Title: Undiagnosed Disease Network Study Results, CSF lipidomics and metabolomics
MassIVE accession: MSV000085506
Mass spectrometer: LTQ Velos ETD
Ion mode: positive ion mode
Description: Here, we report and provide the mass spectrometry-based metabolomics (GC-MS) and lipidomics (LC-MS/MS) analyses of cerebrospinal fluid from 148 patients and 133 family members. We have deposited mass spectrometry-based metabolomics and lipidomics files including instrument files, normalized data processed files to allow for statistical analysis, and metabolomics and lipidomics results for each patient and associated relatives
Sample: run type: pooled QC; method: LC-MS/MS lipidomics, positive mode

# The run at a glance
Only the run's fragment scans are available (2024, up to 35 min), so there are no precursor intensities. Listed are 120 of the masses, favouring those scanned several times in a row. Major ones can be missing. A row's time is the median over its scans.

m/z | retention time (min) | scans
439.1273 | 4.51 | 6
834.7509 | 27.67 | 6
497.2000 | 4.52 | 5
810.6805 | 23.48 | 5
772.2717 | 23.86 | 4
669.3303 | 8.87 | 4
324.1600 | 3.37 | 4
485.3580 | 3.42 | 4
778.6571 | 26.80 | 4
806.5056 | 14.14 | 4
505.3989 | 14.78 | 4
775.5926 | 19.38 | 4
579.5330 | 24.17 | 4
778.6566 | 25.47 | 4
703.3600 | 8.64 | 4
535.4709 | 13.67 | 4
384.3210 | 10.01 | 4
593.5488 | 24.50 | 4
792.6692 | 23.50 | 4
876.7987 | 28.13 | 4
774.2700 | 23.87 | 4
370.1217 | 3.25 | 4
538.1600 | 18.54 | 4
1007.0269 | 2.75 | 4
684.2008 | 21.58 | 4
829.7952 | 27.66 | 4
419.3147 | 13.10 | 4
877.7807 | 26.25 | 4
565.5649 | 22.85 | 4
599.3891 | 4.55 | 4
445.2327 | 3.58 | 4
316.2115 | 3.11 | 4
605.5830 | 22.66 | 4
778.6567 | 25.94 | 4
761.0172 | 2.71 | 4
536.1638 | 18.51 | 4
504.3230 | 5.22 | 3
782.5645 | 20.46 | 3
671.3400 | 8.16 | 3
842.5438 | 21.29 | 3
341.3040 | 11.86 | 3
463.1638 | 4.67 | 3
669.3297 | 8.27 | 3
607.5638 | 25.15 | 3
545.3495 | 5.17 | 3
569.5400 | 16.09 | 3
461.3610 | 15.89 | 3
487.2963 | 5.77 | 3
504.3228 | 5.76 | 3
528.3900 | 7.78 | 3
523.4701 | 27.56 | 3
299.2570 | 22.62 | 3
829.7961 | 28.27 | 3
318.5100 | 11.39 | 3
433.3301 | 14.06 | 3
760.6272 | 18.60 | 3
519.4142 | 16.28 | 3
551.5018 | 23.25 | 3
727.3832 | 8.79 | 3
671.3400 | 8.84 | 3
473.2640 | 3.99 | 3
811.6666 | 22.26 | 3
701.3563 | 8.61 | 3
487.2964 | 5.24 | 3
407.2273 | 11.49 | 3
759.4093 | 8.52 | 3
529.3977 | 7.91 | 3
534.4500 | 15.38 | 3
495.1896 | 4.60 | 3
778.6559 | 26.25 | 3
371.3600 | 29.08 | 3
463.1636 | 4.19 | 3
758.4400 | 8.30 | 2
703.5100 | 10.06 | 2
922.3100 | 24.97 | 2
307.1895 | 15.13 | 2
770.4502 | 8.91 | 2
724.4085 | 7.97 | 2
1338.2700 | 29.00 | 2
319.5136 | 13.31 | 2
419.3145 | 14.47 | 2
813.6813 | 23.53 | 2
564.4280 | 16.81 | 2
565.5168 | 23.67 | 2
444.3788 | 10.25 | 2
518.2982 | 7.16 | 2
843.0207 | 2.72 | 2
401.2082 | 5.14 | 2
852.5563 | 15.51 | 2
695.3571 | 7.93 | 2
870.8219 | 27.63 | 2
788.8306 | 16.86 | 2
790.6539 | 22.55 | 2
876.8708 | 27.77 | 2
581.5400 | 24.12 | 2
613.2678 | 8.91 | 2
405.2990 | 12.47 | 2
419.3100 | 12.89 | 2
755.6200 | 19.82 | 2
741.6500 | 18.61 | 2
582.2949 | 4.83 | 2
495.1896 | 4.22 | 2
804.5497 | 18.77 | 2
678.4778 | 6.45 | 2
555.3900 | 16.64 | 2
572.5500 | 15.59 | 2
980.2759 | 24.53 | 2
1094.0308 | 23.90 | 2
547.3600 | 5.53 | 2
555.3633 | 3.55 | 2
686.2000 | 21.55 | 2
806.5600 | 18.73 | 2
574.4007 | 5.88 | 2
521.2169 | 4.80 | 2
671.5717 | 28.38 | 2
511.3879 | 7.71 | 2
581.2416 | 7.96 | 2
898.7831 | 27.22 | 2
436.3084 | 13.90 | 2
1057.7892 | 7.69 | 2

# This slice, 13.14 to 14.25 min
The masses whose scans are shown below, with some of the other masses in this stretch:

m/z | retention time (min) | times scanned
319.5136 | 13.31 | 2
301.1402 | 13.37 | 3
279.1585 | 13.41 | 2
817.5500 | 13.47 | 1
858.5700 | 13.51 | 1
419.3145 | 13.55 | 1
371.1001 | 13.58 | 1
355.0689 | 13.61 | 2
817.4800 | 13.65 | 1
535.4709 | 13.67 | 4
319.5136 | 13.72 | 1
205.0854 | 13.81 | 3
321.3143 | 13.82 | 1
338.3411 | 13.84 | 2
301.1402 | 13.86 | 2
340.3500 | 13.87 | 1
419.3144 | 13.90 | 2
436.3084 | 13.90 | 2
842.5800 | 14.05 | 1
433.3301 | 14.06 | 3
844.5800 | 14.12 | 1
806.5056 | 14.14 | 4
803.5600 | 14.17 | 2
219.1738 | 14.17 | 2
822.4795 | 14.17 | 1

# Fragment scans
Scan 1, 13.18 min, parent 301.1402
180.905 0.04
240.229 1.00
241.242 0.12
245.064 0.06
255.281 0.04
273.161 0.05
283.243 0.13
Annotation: Composition C16H22NaO4+; not identified further. Another ion of the same compound would help confirm this.

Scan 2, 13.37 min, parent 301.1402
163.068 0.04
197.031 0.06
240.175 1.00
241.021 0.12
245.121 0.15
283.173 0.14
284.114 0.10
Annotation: Composition C16H22NaO4+; not identified further. Another ion of the same compound would help confirm this.

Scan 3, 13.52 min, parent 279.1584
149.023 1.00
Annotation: Ion C16H23O4+, likely [M+H]+ of C16H22O4; structure open. Class: Benzene and substituted derivatives.
Chance of each structure for C16H22O4 [M+H]+: 0.30 Dibutyl phthalate, CCCCOC(=O)c1ccccc1C(=O)OCCCC; 0.05 Diisobutyl phthalate, CC(C)COC(=O)c1ccccc1C(=O)OCC(C)C; 0.05 Octyl hydrogen phthalate, CCCCCCCCOC(=O)c1ccccc1C(=O)O; 0.60 something else
Assigned peaks: 149.023: C8H5O3+

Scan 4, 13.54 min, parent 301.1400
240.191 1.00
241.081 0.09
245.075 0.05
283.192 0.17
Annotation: Composition C16H22NaO4+; not identified further. Another ion of the same compound would help confirm this.

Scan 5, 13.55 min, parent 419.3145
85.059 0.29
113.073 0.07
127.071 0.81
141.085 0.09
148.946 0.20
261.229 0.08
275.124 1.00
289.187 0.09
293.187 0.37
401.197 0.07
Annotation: Composition C26H43O4+; not identified further. A better scan would help confirm this. Much of the strong signal is not assigned to this ion.

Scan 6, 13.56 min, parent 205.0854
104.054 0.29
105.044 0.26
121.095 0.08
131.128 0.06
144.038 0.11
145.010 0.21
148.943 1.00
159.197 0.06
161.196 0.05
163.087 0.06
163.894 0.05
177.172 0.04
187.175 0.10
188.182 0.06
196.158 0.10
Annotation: Ion formula probably C12H13O3+. A better scan would help confirm this. Much of the strong signal is not assigned to this ion.

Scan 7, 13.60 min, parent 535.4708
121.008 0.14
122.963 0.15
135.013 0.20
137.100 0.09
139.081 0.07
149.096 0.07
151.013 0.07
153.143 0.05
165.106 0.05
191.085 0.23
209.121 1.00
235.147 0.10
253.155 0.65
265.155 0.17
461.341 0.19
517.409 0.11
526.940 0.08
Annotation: Composition C34H63O4+; not identified further. A better scan would help confirm this.

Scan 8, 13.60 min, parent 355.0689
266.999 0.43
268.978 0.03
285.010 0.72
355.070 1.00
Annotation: Reads as siloxane background ion.

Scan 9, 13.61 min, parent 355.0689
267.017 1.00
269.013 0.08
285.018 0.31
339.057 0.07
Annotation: Reads as siloxane background ion. A better scan would help confirm this.

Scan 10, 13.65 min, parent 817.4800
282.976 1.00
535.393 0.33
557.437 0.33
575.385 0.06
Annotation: Ion C40H75NaO13P+, likely [M+Na]+ of C40H75O13P; structure open. Class: Glycerophospholipids. A better scan would help confirm this.
Assigned peaks: 557.437: C30H62NaO7+

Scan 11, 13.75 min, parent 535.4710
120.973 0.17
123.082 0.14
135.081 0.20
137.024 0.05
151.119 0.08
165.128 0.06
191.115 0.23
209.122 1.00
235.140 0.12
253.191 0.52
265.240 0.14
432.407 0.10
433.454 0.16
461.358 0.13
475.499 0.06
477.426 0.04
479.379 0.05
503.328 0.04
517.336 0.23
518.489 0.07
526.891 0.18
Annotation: Composition C34H63O4+; not identified further. A better scan would help confirm this. Much of the strong signal is not assigned to this ion.

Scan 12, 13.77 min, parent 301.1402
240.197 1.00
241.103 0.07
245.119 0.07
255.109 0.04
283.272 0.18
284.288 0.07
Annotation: Ion formula probably C16H22NaO4+. Another ion of the same compound would help confirm this.

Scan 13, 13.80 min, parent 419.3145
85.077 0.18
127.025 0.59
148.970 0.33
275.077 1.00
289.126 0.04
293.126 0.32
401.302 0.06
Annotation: Ion formula probably C26H43O4+. A better scan would help confirm this. Much of the strong signal is not assigned to this ion.

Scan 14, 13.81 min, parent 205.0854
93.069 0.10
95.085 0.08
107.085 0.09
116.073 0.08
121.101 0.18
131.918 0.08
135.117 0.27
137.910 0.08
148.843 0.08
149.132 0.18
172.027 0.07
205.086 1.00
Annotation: Composition C12H13O3+; not identified further. A better scan would help confirm this.

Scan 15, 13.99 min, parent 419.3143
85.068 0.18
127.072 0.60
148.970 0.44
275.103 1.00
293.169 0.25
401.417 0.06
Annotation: Ion formula probably C26H43O4+. A better scan would help confirm this. Much of the strong signal is not assigned to this ion.

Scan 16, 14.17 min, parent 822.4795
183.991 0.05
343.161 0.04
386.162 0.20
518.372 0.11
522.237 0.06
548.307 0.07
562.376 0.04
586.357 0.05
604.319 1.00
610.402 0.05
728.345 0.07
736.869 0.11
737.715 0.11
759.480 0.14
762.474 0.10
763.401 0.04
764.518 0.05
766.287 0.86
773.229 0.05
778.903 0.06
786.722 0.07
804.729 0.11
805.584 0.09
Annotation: Ion formula probably C48H69KN3O6+. Another ion of the same compound would help confirm this.
Assigned peaks: 762.474: C47H67KN2O4+•; 610.402: C39H57KNO2+; 604.319: C38H47KNO3+; 562.376: C33H53KN3O2+; 518.372: C28H53KN3O3+; 386.162: C22H25KN3O+

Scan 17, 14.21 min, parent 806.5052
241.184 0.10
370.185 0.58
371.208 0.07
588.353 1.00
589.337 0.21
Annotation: Ion C48H69N3NaO6+, likely [M+Na]+ of C48H69N3O6; structure open. A better scan would help confirm this.
Assigned peaks: 589.337: C34H48NNaO6+•; 588.353: C34H49N2NaO5+•; 371.208: C23H28N2NaO+; 370.185: C19H27N2NaO4+•

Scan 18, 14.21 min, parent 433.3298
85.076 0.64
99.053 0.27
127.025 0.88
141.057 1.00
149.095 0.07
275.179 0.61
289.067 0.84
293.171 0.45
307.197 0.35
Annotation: Ion formula probably C27H45O4+. A better scan would help confirm this. Much of the strong signal is not assigned to this ion.

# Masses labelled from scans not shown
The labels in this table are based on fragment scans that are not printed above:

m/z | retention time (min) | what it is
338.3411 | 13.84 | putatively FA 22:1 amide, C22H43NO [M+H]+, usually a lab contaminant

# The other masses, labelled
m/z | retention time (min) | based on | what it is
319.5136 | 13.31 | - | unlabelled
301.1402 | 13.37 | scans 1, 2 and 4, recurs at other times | probably C16H22NaO4+ (perhaps background, or a peak's tail)
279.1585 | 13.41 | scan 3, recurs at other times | probably C16H22O4 [M+H]+ (perhaps background, or a peak's tail)
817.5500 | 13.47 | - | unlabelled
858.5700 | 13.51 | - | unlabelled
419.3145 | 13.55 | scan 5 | probably C26H43O4+ (the spectrum may be mixed)
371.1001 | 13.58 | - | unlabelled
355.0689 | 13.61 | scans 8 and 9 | probably a siloxane background ion
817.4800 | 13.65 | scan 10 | probably C40H75O13P [M+Na]+
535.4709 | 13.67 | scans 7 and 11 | probably C34H63O4+
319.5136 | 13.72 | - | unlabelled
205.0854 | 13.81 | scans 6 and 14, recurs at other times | tentatively C12H13O3+ (the spectrum may be mixed) (perhaps background, or a peak's tail)
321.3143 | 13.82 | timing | probably [M+H-NH3]+ of the molecule that gives 338.3411 (putatively FA 22:1 amide), usually a lab contaminant
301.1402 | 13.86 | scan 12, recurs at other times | tentatively C16H22NaO4+ (perhaps background, or a peak's tail)
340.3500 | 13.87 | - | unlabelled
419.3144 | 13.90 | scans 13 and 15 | tentatively C26H43O4+ (the spectrum may be mixed)
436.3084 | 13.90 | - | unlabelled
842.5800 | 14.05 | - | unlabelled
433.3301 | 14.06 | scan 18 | tentatively C27H45O4+ (the spectrum may be mixed)
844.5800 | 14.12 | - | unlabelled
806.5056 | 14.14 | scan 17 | probably C48H69N3O6 [M+Na]+
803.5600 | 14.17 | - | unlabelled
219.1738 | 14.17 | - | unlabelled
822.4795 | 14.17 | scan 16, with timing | probably [M+K]+ of the molecule that gives 806.5056 (C48H69N3O6)

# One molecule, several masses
- At 13.84 min, 2 masses probably come from one molecule, putatively FA 22:1 amide (C22H43NO), usually a lab contaminant: 338.3411 [M+H]+ and 321.3143 [M+H-NH3]+.
- At 14.14 min, 2 masses probably come from one molecule, C48H69N3O6: 806.5056 [M+Na]+ and 822.4795 [M+K]+.